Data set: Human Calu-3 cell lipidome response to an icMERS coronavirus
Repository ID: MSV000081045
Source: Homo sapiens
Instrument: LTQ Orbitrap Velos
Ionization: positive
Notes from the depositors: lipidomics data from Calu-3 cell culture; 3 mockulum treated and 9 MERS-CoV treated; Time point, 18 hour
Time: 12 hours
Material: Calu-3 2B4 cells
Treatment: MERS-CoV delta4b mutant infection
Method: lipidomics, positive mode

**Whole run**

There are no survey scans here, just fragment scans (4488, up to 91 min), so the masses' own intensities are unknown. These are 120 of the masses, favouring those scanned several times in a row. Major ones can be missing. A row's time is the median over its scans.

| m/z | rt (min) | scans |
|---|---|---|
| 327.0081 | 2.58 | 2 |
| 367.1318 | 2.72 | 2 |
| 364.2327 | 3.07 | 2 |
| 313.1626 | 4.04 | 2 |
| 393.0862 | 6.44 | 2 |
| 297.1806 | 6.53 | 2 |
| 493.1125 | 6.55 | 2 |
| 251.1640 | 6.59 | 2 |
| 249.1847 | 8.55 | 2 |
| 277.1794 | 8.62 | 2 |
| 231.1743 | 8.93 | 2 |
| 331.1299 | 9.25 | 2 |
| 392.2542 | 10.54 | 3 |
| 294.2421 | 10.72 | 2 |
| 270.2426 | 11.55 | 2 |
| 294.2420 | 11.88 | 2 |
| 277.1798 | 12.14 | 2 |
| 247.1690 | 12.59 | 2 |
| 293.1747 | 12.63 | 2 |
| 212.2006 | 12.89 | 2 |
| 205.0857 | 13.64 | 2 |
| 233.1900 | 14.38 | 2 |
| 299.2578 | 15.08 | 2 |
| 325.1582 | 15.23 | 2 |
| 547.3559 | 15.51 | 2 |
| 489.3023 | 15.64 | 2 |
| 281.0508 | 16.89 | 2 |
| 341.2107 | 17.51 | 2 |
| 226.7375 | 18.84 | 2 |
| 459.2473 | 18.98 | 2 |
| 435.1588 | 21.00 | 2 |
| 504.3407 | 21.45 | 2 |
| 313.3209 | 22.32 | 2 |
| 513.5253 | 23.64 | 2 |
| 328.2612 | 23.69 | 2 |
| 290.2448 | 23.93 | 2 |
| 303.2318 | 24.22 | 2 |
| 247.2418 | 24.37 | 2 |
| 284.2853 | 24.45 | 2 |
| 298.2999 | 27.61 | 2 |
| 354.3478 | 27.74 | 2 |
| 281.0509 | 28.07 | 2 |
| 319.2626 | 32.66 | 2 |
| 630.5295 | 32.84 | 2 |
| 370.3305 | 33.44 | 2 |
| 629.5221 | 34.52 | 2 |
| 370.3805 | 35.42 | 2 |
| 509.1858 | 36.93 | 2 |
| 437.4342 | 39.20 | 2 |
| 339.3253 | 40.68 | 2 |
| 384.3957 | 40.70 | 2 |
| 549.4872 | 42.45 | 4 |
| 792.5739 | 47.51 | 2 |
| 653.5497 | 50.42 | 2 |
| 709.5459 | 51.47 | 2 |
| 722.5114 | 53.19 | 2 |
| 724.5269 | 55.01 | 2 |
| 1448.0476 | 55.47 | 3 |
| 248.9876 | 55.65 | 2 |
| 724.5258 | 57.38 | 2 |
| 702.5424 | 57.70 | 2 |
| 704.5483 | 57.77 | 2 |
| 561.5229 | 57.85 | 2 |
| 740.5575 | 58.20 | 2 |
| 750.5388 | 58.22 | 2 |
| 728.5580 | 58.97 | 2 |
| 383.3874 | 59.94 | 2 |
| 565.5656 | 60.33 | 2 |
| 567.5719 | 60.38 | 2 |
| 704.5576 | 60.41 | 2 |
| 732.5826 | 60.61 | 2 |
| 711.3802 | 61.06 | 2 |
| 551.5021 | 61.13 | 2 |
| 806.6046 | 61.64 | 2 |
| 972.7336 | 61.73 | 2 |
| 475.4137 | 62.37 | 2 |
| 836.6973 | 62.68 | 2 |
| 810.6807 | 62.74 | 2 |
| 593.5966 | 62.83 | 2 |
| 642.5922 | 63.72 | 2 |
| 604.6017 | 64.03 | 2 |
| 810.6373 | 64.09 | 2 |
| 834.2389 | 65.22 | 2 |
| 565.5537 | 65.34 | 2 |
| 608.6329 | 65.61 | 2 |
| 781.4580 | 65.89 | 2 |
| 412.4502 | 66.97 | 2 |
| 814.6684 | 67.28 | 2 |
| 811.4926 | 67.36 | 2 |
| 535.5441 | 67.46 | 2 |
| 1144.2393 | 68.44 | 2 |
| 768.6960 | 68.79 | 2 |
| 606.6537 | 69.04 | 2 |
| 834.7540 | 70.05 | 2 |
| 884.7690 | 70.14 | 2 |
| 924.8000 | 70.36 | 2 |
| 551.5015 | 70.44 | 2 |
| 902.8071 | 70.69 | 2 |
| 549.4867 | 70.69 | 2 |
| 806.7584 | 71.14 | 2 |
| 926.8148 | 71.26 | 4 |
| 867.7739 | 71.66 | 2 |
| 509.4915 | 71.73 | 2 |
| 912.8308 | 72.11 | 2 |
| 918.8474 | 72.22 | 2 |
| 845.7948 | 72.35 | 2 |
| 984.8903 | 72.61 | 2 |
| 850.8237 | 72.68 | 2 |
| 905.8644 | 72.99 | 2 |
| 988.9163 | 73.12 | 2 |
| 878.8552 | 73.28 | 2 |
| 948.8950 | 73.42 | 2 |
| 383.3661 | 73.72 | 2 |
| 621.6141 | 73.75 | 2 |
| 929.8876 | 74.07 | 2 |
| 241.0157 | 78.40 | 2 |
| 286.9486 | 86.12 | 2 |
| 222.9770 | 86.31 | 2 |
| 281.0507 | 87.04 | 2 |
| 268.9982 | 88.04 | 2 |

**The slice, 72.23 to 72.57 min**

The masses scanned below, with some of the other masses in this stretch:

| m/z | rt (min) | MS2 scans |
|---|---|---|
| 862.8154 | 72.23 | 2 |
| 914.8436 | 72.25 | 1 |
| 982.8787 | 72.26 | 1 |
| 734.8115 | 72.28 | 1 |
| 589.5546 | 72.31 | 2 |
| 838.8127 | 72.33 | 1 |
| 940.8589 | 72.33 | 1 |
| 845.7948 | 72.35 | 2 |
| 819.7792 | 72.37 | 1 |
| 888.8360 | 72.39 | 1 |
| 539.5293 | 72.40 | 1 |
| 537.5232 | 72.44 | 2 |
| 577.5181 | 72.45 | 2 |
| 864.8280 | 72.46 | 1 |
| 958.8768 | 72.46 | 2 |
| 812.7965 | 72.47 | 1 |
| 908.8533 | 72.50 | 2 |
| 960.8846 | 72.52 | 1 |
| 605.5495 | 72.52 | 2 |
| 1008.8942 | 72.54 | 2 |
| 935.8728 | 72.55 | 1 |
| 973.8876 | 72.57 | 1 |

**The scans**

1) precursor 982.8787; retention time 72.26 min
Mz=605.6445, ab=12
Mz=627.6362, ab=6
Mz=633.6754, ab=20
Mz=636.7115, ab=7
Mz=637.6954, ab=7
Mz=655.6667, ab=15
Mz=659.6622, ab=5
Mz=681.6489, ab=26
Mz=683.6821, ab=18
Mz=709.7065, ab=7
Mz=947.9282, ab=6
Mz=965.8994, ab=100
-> Tentative composition C63H116NO6+. Some main peaks are unassigned, so the spectrum may be mixed.

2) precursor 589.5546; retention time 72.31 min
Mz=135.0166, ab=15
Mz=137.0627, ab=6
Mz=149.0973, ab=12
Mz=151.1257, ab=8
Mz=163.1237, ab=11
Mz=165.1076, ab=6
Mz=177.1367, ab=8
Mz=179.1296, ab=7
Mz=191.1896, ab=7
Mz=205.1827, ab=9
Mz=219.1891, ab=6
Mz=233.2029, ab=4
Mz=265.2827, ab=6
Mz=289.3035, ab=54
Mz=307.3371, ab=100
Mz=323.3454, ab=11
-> Tentative composition C39H73O3+.

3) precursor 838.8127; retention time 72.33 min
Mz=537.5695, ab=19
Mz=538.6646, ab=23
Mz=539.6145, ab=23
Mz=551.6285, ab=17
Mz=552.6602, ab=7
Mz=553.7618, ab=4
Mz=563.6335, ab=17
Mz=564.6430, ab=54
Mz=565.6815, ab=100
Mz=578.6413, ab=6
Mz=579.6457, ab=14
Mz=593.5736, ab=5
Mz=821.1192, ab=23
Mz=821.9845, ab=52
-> Tentative composition C53H106NO5+. What was isolated is the M+2 isotope of that ion.

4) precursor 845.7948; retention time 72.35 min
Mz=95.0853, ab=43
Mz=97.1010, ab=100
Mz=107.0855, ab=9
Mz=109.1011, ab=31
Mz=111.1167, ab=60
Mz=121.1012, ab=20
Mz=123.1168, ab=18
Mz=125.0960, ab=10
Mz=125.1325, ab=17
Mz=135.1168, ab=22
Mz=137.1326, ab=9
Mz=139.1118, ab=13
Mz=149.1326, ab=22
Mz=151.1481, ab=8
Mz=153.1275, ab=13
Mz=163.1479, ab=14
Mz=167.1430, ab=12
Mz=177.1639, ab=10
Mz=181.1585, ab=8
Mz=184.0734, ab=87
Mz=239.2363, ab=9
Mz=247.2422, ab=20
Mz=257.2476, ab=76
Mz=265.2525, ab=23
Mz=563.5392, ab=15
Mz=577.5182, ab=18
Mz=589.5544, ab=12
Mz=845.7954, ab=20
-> By mass alone: 167.1430 C11H19O+, 163.1479 C12H19+, 153.1275 C10H17O+, 151.1481 C11H19+, 149.1326 C11H17+, 139.1118 C9H15O+, 137.1326 C10H17+, 135.1168 C10H15+, 125.1325 C9H17+, 125.0960 C8H13O+, 123.1168 C9H15+, 121.1012 C9H13+, 111.1167 C8H15+, 109.1011 C8H13+, 107.0855 C8H11+, 97.1010 C7H13+, 95.0853 C7H11+.

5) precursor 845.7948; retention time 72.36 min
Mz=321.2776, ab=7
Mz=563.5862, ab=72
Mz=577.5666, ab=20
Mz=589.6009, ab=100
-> Tentative composition C55H105O5+. This scan alone may not settle the call. Some main peaks are unassigned, so the spectrum may be mixed.

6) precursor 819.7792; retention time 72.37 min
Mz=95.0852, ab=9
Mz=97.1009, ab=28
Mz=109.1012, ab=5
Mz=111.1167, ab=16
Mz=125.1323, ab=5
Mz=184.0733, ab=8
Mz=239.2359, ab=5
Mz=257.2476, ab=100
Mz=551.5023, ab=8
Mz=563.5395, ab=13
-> Ion C53H103O5+, likely [M+H]+ of C53H102O5; structure open. (p = 0.96). Class: Glycerolipids.
Peak formulas, by exact mass: m/z 95.0852 C7H11+ | m/z 97.1009 C7H13+ | m/z 109.1012 C8H13+ | m/z 111.1167 C8H15+ | m/z 125.1323 C9H17+ | m/z 239.2359 C16H31O+ | m/z 257.2476 C16H33O2+ | m/z 551.5023 C35H67O4+ | m/z 563.5395 C37H71O3+

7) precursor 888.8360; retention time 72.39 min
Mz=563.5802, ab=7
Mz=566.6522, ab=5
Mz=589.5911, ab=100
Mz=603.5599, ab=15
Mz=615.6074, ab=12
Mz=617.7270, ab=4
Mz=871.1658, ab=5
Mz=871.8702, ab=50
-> Tentative composition C57H110NO5+.
Peak formulas, by exact mass: m/z 589.5911 C40H77O2+ | m/z 603.5599 C39H73NO3+• | m/z 615.6074 C42H79O2+

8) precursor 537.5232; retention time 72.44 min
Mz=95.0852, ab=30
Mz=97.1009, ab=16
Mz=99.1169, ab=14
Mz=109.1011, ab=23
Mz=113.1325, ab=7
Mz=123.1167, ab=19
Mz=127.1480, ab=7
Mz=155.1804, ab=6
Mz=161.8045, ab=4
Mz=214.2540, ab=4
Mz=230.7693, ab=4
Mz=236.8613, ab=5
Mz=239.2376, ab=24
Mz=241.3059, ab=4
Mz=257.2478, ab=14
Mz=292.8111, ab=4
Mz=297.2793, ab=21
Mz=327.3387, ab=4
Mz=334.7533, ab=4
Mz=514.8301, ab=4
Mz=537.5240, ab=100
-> Ranked ion formulas (unconfirmed): C35H69O3+ 0.76. Top candidate: [M+H]+ of C35H68O3. Under C35H69O3+: fragments: 297.2793 C19H37O2+, 257.2478 C16H33O2+, 239.2376 C16H31O+, 127.1480 C9H19+, 123.1167 C9H15+, 113.1325 C8H17+, 109.1011 C8H13+, 99.1169 C7H15+, 97.1009 C7H13+, 95.0852 C7H11+.

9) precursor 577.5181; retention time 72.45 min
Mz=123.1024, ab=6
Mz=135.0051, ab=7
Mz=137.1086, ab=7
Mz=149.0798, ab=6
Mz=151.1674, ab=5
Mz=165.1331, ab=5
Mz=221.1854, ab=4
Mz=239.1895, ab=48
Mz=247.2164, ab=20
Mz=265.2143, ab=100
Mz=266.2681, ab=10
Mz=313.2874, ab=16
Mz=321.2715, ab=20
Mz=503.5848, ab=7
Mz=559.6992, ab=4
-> Tentative composition C37H69O4+. This scan alone may not settle the call.

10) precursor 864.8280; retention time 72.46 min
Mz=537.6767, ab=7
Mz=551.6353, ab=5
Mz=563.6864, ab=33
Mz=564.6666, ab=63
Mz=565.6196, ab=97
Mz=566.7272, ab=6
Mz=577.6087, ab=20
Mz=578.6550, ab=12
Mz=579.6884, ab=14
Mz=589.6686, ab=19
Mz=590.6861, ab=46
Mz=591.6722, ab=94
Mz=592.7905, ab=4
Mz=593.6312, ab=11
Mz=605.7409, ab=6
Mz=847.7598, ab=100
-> Tentative composition C55H108NO5+. What was isolated is the M+2 isotope of that ion.

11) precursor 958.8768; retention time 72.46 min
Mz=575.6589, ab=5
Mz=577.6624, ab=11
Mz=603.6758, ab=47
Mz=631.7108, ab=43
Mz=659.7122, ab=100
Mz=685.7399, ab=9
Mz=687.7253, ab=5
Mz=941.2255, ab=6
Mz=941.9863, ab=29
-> Tentative composition C61H116NO6+. This scan alone may not settle the call.

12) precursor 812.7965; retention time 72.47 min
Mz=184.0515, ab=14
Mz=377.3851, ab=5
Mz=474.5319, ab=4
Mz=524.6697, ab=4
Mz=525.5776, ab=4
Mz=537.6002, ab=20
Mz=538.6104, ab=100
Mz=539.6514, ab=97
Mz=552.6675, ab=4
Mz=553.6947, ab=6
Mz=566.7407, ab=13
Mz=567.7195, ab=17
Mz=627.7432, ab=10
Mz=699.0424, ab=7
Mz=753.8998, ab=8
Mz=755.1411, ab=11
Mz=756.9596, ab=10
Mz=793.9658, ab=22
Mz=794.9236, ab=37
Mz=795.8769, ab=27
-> Tentative composition C51H104NO5+. What was isolated is the M+2 isotope of that ion.

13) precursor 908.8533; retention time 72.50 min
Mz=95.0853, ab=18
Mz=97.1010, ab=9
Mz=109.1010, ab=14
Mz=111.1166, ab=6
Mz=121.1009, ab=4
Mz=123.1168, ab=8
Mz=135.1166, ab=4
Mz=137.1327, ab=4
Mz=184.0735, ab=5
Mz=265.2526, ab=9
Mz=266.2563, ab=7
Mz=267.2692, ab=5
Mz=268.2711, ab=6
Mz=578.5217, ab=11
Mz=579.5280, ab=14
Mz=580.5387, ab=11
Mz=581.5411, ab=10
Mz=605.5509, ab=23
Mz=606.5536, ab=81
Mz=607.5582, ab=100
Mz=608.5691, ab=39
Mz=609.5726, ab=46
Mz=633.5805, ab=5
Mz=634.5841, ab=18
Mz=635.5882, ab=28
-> Ion formula C57H112NO6+; adduct and structure open. What was isolated is the M+2 isotope of that ion.

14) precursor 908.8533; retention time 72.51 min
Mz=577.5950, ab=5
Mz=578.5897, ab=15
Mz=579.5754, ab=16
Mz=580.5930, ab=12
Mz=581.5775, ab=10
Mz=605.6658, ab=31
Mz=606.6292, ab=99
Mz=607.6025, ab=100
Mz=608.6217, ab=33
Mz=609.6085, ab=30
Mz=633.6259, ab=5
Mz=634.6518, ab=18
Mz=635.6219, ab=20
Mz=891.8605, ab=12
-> Tentative composition C57H112NO6+.

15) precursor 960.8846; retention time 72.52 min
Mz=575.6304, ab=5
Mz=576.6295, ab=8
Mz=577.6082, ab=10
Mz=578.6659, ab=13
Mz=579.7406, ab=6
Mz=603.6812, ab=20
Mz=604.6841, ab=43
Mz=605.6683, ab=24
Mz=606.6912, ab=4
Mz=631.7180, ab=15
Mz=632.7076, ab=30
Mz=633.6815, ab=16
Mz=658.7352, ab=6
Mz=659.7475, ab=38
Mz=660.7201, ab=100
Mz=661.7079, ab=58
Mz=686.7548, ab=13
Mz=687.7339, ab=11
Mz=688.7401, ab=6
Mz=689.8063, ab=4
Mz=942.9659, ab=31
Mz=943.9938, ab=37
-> Tentative composition C61H116NO6+. What was isolated is the M+2 isotope of that ion.

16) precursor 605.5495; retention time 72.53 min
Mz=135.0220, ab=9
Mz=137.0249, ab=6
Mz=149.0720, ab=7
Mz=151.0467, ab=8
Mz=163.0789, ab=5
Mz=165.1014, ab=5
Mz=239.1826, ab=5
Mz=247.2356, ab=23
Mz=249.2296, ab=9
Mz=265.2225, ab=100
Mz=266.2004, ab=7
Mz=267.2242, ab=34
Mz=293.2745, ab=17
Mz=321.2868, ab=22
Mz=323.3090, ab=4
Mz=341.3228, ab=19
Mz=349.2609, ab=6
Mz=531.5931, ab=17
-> Tentative composition C39H73O4+.

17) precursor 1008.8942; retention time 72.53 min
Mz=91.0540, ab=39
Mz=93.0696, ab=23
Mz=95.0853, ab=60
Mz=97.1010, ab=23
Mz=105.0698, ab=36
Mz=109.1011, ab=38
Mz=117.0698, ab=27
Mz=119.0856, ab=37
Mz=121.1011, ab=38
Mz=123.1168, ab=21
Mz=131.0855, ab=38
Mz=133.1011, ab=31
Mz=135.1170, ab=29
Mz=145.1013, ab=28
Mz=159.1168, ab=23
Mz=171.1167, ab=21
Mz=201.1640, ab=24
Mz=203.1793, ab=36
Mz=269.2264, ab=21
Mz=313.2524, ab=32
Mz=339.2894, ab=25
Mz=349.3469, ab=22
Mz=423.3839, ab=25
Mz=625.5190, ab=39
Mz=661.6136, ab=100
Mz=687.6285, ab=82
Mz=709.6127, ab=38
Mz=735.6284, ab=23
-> triacylglycerol; TG 62:6; C65H114O6; [M+NH4]+.
Peak formulas, by exact mass: m/z 91.0540 C7H7+ | m/z 93.0696 C7H9+ | m/z 95.0853 C7H11+ | m/z 97.1010 C7H13+ | m/z 105.0698 C8H9+ | m/z 109.1011 C8H13+ | m/z 117.0698 C9H9+ | m/z 119.0856 C9H11+ | m/z 121.1011 C9H13+ | m/z 123.1168 C9H15+ | m/z 131.0855 C10H11+ | m/z 133.1011 C10H13+ | m/z 135.1170 C10H15+ | m/z 145.1013 C11H13+ | m/z 159.1168 C12H15+ | m/z 171.1167 C13H15+ | m/z 201.1640 C15H21+ | m/z 203.1793 C15H23+ | m/z 269.2264 C20H29+ | m/z 313.2524 C22H33O+ | m/z 339.2894 C21H39O3+ | m/z 349.3469 C24H45O+ | m/z 423.3839 C27H51O3+ | m/z 625.5190 C41H69O4+ | m/z 661.6136 C43H81O4+ | m/z 687.6285 C45H83O4+ | m/z 709.6127 C47H81O4+ | m/z 735.6284 C49H83O4+

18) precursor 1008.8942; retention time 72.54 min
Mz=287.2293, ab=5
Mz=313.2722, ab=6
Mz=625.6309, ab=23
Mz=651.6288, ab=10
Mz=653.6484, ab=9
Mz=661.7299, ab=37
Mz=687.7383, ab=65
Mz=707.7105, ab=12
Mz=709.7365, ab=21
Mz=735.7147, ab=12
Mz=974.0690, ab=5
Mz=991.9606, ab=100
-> Tentative composition C65H118NO6+.

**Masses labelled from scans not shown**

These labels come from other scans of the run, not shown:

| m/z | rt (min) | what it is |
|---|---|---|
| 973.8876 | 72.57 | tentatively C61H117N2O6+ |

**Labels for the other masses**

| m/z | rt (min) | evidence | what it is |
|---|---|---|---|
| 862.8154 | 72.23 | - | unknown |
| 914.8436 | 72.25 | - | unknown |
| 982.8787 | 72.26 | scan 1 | tentatively C63H116NO6+ (the spectrum may be mixed) |
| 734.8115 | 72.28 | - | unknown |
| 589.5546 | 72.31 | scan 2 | tentatively C39H73O3+ |
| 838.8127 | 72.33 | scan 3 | perhaps an isotope peak of C53H106NO5+ |
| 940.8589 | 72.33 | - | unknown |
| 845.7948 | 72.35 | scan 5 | tentatively C55H105O5+ (the spectrum may be mixed) |
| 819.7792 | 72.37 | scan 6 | probably C53H102O5 [M+H]+ |
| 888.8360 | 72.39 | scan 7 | tentatively C57H110NO5+ |
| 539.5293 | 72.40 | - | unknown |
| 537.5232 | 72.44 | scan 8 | unknown |
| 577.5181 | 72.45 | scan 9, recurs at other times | tentatively C37H69O4+ (perhaps background, or a peak's tail) |
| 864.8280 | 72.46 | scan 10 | perhaps an isotope peak of C55H108NO5+ |
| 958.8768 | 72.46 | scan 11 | tentatively C61H116NO6+ |
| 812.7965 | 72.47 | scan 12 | perhaps an isotope peak of C51H104NO5+ |
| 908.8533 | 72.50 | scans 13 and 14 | perhaps an isotope peak of C57H112NO6+ |
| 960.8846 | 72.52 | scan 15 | perhaps an isotope peak of C61H116NO6+ |
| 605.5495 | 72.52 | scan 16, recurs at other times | tentatively C39H73O4+ (perhaps background, or a peak's tail) |
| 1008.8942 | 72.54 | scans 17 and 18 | TG 62:6, C65H114O6 [M+NH4]+ |
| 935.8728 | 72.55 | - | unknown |